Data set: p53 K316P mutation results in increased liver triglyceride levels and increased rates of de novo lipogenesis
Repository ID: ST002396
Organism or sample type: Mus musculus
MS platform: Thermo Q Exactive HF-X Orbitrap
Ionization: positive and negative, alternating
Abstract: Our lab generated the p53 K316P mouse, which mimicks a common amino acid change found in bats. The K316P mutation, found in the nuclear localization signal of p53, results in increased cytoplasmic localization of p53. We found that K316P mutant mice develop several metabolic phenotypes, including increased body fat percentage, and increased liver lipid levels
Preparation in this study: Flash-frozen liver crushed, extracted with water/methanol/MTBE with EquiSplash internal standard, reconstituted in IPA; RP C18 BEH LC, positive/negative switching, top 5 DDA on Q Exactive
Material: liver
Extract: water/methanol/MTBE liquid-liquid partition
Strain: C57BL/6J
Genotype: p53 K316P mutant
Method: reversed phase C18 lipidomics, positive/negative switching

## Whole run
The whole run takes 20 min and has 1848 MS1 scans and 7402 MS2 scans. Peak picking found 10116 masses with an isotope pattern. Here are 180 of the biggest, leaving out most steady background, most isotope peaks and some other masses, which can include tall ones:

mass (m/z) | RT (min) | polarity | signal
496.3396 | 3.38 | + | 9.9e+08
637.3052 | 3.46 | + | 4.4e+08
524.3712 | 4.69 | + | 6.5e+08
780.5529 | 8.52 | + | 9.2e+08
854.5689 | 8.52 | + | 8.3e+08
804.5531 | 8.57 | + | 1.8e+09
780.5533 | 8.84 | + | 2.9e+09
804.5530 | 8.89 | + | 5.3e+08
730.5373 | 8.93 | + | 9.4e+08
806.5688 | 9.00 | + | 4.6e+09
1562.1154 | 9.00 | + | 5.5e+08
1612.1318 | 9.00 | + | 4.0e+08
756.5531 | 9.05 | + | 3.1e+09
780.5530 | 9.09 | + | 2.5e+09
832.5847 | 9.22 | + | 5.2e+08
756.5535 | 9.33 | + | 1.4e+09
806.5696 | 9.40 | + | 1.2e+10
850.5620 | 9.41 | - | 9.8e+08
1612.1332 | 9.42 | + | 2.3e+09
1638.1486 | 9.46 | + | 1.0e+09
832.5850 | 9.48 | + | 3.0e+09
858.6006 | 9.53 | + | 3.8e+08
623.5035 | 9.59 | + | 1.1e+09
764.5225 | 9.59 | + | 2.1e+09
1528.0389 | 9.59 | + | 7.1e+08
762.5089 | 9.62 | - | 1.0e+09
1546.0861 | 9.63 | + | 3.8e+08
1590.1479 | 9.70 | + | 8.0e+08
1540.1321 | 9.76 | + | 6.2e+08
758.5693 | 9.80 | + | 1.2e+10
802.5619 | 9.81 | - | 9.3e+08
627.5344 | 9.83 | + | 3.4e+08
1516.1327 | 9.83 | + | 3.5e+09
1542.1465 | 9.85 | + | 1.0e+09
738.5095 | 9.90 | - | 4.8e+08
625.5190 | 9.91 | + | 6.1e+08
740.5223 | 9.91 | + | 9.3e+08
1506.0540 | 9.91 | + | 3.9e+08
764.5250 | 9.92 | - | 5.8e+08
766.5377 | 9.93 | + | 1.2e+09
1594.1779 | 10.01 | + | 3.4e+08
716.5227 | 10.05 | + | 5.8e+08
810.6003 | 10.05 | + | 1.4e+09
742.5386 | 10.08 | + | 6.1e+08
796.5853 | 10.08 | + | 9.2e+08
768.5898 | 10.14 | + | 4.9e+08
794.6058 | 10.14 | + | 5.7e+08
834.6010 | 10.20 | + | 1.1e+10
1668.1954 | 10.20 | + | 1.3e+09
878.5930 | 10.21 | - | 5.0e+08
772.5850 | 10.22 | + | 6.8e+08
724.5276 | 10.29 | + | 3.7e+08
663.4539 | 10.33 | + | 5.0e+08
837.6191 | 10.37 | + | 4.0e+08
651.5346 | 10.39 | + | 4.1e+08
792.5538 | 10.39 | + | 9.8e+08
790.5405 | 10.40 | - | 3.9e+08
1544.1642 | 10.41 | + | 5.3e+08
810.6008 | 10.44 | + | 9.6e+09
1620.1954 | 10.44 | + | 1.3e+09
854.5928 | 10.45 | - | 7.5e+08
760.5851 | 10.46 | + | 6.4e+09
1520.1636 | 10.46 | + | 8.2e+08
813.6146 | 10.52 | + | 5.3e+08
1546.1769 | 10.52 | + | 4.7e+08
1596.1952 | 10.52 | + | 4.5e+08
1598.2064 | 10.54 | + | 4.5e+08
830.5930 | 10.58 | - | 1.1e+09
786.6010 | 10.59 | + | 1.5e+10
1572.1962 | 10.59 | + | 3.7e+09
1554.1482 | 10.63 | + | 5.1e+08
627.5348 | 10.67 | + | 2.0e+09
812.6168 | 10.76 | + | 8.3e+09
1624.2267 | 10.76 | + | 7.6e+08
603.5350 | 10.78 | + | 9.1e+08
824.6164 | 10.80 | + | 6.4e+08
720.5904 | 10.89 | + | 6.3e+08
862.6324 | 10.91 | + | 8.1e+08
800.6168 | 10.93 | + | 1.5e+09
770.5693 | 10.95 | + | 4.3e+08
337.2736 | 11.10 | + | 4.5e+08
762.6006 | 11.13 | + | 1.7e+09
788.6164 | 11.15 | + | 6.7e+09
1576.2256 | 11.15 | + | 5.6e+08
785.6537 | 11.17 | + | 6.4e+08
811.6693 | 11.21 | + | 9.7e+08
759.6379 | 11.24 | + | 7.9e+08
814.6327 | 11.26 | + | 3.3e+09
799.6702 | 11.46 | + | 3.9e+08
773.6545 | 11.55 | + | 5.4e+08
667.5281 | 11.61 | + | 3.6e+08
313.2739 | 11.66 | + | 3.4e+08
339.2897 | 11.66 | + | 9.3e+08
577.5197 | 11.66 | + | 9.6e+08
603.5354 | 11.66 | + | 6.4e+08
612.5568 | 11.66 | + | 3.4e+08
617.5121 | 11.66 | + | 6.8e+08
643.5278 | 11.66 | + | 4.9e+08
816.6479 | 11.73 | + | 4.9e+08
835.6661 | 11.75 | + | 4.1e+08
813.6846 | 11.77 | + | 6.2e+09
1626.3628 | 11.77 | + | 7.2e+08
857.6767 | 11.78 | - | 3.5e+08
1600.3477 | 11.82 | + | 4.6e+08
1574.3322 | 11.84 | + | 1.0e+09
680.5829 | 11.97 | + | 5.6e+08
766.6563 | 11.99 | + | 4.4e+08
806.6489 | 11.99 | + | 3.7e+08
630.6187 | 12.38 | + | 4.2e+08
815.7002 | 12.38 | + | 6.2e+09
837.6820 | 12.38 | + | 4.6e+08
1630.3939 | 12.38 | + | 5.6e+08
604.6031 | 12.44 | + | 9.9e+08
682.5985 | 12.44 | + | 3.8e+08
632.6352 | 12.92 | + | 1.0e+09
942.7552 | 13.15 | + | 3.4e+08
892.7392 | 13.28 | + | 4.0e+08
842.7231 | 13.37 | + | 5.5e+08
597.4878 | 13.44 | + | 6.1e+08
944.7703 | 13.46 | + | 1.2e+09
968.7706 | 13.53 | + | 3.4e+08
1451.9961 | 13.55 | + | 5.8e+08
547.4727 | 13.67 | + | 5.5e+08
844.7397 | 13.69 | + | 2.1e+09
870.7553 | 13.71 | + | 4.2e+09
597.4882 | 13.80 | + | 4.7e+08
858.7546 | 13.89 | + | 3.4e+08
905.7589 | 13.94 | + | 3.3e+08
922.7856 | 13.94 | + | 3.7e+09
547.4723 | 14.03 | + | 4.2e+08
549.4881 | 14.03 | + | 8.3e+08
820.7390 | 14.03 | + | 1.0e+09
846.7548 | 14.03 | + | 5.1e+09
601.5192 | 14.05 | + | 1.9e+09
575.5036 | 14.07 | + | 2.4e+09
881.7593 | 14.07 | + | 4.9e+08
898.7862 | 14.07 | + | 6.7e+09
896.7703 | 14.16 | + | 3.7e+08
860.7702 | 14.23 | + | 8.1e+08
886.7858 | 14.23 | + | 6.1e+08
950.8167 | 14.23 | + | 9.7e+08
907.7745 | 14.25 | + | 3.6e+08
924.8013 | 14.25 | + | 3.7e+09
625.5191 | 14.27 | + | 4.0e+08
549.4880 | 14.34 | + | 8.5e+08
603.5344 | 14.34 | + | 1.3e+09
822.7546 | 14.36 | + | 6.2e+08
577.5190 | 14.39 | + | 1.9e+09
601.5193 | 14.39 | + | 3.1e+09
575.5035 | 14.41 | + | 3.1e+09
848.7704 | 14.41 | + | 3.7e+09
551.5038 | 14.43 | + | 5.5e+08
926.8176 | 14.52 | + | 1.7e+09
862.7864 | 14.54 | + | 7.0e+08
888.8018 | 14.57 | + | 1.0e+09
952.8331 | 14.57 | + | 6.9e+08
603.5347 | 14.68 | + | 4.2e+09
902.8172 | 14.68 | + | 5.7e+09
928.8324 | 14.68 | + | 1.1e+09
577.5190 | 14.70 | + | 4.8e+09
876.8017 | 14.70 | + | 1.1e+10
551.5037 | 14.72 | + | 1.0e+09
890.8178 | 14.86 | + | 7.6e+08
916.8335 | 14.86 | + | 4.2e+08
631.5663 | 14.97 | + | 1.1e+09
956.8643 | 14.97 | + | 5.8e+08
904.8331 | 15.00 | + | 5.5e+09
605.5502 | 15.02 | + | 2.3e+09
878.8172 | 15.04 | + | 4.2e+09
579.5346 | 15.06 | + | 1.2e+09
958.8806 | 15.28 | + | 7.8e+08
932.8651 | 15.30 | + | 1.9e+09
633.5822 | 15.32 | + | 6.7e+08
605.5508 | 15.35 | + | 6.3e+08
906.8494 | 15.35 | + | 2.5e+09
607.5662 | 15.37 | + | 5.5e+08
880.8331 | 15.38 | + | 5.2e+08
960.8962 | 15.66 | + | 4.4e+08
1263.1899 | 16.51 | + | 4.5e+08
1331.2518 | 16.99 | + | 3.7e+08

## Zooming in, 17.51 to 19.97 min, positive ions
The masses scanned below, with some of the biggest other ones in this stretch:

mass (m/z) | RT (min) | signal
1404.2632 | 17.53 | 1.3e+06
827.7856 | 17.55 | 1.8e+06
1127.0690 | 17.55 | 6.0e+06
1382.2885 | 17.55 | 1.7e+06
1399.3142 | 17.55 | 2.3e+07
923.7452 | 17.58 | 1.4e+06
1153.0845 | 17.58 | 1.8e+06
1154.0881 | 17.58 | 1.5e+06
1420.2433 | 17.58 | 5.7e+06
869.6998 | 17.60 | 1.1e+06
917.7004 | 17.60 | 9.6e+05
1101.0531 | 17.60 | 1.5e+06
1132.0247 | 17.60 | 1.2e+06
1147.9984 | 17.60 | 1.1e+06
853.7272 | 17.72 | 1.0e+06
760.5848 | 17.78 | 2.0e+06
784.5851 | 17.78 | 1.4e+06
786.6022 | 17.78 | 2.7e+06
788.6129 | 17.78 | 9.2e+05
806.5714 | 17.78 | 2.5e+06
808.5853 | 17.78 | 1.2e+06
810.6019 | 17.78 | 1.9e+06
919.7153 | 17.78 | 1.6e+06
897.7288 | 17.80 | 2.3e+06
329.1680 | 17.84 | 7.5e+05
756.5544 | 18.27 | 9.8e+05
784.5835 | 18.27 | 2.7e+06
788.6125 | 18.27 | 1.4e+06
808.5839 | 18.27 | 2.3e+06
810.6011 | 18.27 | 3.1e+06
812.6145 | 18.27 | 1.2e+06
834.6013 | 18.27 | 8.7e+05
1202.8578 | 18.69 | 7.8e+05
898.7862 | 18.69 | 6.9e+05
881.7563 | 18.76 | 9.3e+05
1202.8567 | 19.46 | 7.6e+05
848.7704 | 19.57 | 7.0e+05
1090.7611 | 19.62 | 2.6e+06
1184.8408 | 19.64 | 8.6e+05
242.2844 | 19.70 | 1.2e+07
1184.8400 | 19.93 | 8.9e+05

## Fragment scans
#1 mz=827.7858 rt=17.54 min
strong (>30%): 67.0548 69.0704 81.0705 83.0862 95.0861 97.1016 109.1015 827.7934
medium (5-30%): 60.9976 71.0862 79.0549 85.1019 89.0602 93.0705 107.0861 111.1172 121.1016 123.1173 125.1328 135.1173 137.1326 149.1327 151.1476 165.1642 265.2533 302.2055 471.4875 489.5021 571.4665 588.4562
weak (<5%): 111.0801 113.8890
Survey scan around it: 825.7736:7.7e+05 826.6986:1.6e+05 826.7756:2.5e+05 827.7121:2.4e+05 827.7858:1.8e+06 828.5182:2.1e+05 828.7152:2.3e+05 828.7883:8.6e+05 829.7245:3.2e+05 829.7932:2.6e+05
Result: Small ions: 97.1016 C7H13+, 95.0861 C7H11+, 83.0862 C6H11+, 81.0705 C6H9+, 69.0704 C5H9+. Formula: undetermined. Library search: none.

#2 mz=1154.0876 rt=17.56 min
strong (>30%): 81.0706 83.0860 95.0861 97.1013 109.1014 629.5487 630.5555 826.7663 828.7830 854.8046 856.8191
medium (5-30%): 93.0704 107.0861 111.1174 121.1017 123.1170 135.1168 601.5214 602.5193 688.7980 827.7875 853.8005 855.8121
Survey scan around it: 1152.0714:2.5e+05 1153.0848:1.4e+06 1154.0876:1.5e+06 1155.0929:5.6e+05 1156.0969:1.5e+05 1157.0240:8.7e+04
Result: Small ions: 109.1014 C8H13+, 97.1013 C7H13+, 95.0861 C7H11+, 83.0860 C6H11+, 81.0706 C6H9+. Formula: undetermined. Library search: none.

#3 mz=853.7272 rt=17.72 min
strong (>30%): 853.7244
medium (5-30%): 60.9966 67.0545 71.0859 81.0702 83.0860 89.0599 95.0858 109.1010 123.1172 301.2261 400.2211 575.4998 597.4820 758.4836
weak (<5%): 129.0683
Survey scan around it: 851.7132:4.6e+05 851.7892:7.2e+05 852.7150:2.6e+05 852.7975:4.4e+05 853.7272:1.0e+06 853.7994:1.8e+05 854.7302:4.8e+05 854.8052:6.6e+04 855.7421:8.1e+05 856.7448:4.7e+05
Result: Small ions: 95.0858 C7H11+, 89.0599 C4H9O2+, 83.0860 C6H11+, 81.0702 C6H9+, 67.0545 C5H7+. Formula: undetermined. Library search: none.

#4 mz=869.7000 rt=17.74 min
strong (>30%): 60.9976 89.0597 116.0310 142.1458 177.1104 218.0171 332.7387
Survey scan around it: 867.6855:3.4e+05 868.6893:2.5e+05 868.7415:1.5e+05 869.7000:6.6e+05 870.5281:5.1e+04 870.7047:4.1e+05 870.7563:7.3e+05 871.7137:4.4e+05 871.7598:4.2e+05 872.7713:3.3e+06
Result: Ion formula C53H98KO6+; adduct and structure open. Another ion of the same compound would help confirm this. Much of the strong signal is not assigned to this ion.

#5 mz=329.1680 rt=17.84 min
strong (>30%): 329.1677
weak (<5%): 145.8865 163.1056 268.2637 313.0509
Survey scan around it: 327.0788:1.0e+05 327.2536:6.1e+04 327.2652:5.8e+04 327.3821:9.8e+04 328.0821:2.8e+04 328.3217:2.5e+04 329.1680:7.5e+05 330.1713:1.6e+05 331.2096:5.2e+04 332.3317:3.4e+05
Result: Best ion formula, uncertain: C19H25N2OS+.

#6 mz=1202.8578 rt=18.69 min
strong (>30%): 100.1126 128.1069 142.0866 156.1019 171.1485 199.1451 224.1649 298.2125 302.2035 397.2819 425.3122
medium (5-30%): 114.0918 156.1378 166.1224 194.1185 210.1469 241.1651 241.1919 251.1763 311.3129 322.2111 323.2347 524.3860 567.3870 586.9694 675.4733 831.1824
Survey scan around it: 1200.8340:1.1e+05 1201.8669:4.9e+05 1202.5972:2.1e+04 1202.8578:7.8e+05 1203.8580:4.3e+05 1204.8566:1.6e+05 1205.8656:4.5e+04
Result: Small ions: 142.0866 C7H12NO2+, 114.0918 C6H12NO+, 100.1126 C6H14N+. Formula: undetermined. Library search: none.

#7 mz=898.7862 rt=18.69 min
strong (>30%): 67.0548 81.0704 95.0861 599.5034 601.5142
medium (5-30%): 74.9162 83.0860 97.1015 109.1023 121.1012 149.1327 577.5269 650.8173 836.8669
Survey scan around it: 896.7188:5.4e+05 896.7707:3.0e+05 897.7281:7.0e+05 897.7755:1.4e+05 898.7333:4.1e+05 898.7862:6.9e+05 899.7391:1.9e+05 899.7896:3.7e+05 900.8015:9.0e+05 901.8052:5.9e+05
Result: Ion formula C57H104NO6+; adduct and structure open. (p = 0.99)

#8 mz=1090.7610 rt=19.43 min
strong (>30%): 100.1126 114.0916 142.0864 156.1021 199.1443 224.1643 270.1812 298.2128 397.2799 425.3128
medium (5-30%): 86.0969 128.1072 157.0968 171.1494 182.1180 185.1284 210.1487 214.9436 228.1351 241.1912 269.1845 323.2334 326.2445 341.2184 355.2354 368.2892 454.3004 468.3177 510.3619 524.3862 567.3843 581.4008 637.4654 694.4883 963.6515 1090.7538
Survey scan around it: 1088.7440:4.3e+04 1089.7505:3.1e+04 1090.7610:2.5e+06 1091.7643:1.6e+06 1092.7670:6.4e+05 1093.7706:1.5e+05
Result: C55H100N11O11+; most likely C55H99N11O11 as [M+H]+. No structure assigned. (p = 0.78).
Candidates for C55H99N11O11 [M+H]+, with the chance of each:
- CCC1NC(=O)CN(C)C(=O)C(C(C)C)N(C)C(=O)C(CC(C)C)N(C)C(=O)C(CC(C)C)N(C)C(=O)C(C)NC(=O)C(C)NC(=O)C(CC(C)C)N(C)C(=O)C(C(C)C)NC(=O)C(CC(C)C)N(C)C(=O)CN(C)C1=O, p=0.17
- other, p=0.83

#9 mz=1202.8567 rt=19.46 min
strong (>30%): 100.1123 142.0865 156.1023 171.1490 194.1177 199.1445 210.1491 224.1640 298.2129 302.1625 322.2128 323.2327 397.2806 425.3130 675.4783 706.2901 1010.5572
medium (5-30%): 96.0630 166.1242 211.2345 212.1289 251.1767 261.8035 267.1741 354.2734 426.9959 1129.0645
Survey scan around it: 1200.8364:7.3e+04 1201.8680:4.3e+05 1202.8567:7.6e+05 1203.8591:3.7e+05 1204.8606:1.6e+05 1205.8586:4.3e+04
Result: Small ions: 156.1023 C8H14NO2+, 142.0865 C7H12NO2+, 100.1123 C6H14N+. Formula: undetermined. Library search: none.

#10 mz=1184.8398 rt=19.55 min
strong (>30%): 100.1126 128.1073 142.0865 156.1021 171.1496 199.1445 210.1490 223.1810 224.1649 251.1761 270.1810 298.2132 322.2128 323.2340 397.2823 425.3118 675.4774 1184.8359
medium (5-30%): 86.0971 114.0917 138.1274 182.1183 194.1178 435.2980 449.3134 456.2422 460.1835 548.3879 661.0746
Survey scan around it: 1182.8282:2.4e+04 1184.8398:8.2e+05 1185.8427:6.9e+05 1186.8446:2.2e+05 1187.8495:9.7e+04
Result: Tentatively CC=CCC(C)C=C1C(=O)NC(CC)C(=O)N(C)CC(=O)N(C)C(CC(C)C)C(=O)NC(C(C)C)C(=O)N(C)C(CC(C)C)C(=O)NC(C)C(=O)NC(C)C(=O)N(C)C(CC(C)C)C(=O)N(C)C(CC(C)C)C(=O)N(C)C(C(C)C)C(=O)N1C or a related isomer (C62H109N11O11, [M+H]+). (p = 0.52).
Candidates, with the chance of each:
- CC=CCC(C)C=C1C(=O)NC(CC)C(=O)N(C)CC(=O)N(C)C(CC(C)C)C(=O)NC(C(C)C)C(=O)N(C)C(CC(C)C)C(=O)NC(C)C(=O)NC(C)C(=O)N(C)C(CC(C)C)C(=O)N(C)C(CC(C)C)C(=O)N(C)C(C(C)C)C(=O)N1C as [M+H]+, p=0.21
- CC=CCC(C)C1CC(C)C2C(=O)N(C)C1C(=O)NC(CC)C(=O)N(C)CC(=O)N(C)C(CC(C)C)C(=O)NC(C(C)C)C(=O)N(C)C(CC(C)C)C(=O)NC(C)C(=O)NC(C)C(=O)N(C)C(CC(C)C)C(=O)N(C)C(CC(C)C)C(=O)N2C as [M+H]+, p=0.05
- Isocyclosporin A, CC=CCC(C)C1OC(=O)C(C(C)C)N(C)C(=O)C(CC(C)C)N(C)C(=O)C(CC(C)C)N(C)C(=O)C(C)NC(=O)C(C)NC(=O)C(CC(C)C)N(C)C(=O)C(C(C)C)NC(=O)C(CC(C)C)N(C)C(=O)CN(C)C(=O)C(CC)NC(=O)C1NC as [M+H-H2O]+, p=0.03
- other, p=0.71

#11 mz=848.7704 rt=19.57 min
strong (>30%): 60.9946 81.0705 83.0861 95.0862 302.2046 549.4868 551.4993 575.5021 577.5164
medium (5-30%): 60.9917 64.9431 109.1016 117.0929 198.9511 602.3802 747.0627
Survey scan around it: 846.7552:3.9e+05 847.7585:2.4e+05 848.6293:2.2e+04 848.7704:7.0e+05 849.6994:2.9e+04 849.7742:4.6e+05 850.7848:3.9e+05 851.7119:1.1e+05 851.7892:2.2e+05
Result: Ion formula C53H102NO6+; adduct and structure open.

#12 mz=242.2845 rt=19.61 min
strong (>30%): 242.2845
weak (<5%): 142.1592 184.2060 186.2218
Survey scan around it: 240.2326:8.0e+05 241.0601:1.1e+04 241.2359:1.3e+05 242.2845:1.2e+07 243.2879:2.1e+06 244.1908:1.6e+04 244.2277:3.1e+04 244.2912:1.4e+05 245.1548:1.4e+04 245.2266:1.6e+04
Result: Mass differences fit C4H8 to 186.2218. Likely Tetrabutylammonium, CCCC[N+](CCCC)(CCCC)CCCC or a close isomer (C16H36N, [M]+). (p = 0.88).
Candidates for C16H36N [M]+, with the chance of each:
- Tetrabutylammonium, CCCC[N+](CCCC)(CCCC)CCCC, p=0.48
- other, p=0.52

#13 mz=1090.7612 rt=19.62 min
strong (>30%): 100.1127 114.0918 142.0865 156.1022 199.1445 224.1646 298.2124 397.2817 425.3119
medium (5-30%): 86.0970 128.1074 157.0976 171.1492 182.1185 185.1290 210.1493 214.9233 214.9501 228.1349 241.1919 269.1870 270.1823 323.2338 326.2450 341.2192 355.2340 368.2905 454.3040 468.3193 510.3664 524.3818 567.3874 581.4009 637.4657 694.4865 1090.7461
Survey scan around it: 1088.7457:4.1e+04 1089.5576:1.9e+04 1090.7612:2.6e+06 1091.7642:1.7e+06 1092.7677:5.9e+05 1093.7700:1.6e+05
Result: C55H100N11O11+; most likely C55H99N11O11 as [M+H]+. No structure assigned. (p = 0.78).
Candidates for C55H99N11O11 [M+H]+, with the chance of each:
- CCC1NC(=O)CN(C)C(=O)C(C(C)C)N(C)C(=O)C(CC(C)C)N(C)C(=O)C(CC(C)C)N(C)C(=O)C(C)NC(=O)C(C)NC(=O)C(CC(C)C)N(C)C(=O)C(C(C)C)NC(=O)C(CC(C)C)N(C)C(=O)CN(C)C1=O, p=0.17
- other, p=0.83

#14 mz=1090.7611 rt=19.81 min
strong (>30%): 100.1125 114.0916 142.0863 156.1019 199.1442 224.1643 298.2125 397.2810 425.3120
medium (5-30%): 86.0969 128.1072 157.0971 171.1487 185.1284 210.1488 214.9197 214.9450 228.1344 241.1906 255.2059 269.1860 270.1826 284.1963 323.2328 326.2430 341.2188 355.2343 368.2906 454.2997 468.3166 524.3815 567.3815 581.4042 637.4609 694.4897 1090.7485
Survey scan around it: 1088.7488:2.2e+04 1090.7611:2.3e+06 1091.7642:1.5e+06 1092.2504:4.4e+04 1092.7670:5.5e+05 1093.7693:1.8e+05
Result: C55H100N11O11+; most likely C55H99N11O11 as [M+H]+. No structure assigned. (p = 0.78).
Candidates for C55H99N11O11 [M+H]+, with the chance of each:
- CCC1NC(=O)CN(C)C(=O)C(C(C)C)N(C)C(=O)C(CC(C)C)N(C)C(=O)C(CC(C)C)N(C)C(=O)C(C)NC(=O)C(C)NC(=O)C(CC(C)C)N(C)C(=O)C(C(C)C)NC(=O)C(CC(C)C)N(C)C(=O)CN(C)C1=O, p=0.17
- other, p=0.83

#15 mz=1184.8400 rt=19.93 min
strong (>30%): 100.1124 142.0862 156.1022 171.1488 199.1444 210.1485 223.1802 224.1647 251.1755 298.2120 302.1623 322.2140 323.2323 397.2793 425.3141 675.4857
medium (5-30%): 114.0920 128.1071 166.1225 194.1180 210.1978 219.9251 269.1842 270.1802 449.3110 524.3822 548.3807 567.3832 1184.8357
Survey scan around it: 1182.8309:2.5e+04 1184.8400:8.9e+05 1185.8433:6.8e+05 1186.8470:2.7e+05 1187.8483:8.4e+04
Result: Tentatively CC=CCC(C)C=C1C(=O)NC(CC)C(=O)N(C)CC(=O)N(C)C(CC(C)C)C(=O)NC(C(C)C)C(=O)N(C)C(CC(C)C)C(=O)NC(C)C(=O)NC(C)C(=O)N(C)C(CC(C)C)C(=O)N(C)C(CC(C)C)C(=O)N(C)C(C(C)C)C(=O)N1C or a related isomer (C62H109N11O11, [M+H]+). (p = 0.52).
Candidates, with the chance of each:
- CC=CCC(C)C=C1C(=O)NC(CC)C(=O)N(C)CC(=O)N(C)C(CC(C)C)C(=O)NC(C(C)C)C(=O)N(C)C(CC(C)C)C(=O)NC(C)C(=O)NC(C)C(=O)N(C)C(CC(C)C)C(=O)N(C)C(CC(C)C)C(=O)N(C)C(C(C)C)C(=O)N1C as [M+H]+, p=0.21
- CC=CCC(C)C1CC(C)C2C(=O)N(C)C1C(=O)NC(CC)C(=O)N(C)CC(=O)N(C)C(CC(C)C)C(=O)NC(C(C)C)C(=O)N(C)C(CC(C)C)C(=O)NC(C)C(=O)NC(C)C(=O)N(C)C(CC(C)C)C(=O)N(C)C(CC(C)C)C(=O)N2C as [M+H]+, p=0.05
- Isocyclosporin A, CC=CCC(C)C1OC(=O)C(C(C)C)N(C)C(=O)C(CC(C)C)N(C)C(=O)C(CC(C)C)N(C)C(=O)C(C)NC(=O)C(C)NC(=O)C(CC(C)C)N(C)C(=O)C(C(C)C)NC(=O)C(CC(C)C)N(C)C(=O)CN(C)C(=O)C(CC)NC(=O)C1NC as [M+H-H2O]+, p=0.03
- other, p=0.71

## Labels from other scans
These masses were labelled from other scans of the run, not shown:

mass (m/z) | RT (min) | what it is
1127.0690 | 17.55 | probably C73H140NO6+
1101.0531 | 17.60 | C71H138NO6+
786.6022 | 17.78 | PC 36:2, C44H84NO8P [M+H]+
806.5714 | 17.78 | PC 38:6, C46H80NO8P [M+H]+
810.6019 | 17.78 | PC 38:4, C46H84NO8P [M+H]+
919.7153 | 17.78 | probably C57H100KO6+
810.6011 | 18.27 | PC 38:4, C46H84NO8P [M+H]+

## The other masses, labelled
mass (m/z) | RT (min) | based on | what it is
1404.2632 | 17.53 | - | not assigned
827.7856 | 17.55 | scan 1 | not assigned
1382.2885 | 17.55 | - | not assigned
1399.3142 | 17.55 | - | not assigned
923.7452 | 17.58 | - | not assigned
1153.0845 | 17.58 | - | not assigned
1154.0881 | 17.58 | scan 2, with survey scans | probably an isotope peak of 1153.0845
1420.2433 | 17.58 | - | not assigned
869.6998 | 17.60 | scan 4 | probably C53H98KO6+ (the spectrum may be mixed)
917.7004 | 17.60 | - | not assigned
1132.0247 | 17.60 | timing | probably [M+Na]+ of the molecule that gives 1127.0690 (C73H136O6)
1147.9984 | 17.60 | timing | probably [M+K]+ of the molecule that gives 1127.0690 (C73H136O6)
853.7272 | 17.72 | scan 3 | not assigned
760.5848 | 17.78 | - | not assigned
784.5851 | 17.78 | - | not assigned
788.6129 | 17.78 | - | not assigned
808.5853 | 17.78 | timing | probably [M+Na]+ of the molecule that gives 786.6022 (PC 36:2)
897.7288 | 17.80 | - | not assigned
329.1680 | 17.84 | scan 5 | tentatively C19H25N2OS+
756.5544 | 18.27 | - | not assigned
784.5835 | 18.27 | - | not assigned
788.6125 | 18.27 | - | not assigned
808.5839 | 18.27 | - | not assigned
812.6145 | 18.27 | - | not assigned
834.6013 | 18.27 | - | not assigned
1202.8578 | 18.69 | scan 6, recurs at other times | not assigned (perhaps background, or a peak's tail)
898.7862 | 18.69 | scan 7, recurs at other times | C57H104NO6+ (perhaps background, or a peak's tail)
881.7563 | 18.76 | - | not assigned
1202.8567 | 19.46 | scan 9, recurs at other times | not assigned (perhaps background, or a peak's tail)
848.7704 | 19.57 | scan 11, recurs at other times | probably C53H102NO6+ (perhaps background, or a peak's tail)
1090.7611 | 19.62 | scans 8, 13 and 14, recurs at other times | probably C55H99N11O11 [M+H]+ (perhaps background, or a peak's tail)
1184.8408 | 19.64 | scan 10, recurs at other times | tentatively CC=CCC(C)C=C1C(=O)NC(CC)C(=O)N(C)CC(=O)N(C)C(CC(C)C)C(=O)NC(C(C)C)C(=O)N(C)C(CC(C)C)C(=O)NC(C)C(=O)NC(C)C(=O)N(C)C(CC(C)C)C(=O)N(C)C(CC(C)C)C(=O)N(C)C(C(C)C)C(=O)N1C or an isomer, C62H109N11O11 [M+H]+ (perhaps background, or a peak's tail)
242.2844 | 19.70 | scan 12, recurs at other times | likely Tetrabutylammonium or an isomer, C16H36N [M]+, usually a lab contaminant (perhaps background, or a peak's tail)
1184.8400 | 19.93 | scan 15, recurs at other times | tentatively CC=CCC(C)C=C1C(=O)NC(CC)C(=O)N(C)CC(=O)N(C)C(CC(C)C)C(=O)NC(C(C)C)C(=O)N(C)C(CC(C)C)C(=O)NC(C)C(=O)NC(C)C(=O)N(C)C(CC(C)C)C(=O)N(C)C(CC(C)C)C(=O)N(C)C(C(C)C)C(=O)N1C or an isomer, C62H109N11O11 [M+H]+ (perhaps background, or a peak's tail)

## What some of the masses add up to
- At 17.55 min, 3 masses probably come from one molecule, C73H136O6: 1127.0690 [M+NH4]+, 1132.0247 [M+Na]+ and 1147.9984 [M+K]+.
- At 17.78 min, 2 masses probably come from one molecule, PC 36:2 (C44H84NO8P): 786.6022 [M+H]+ and 808.5853 [M+Na]+.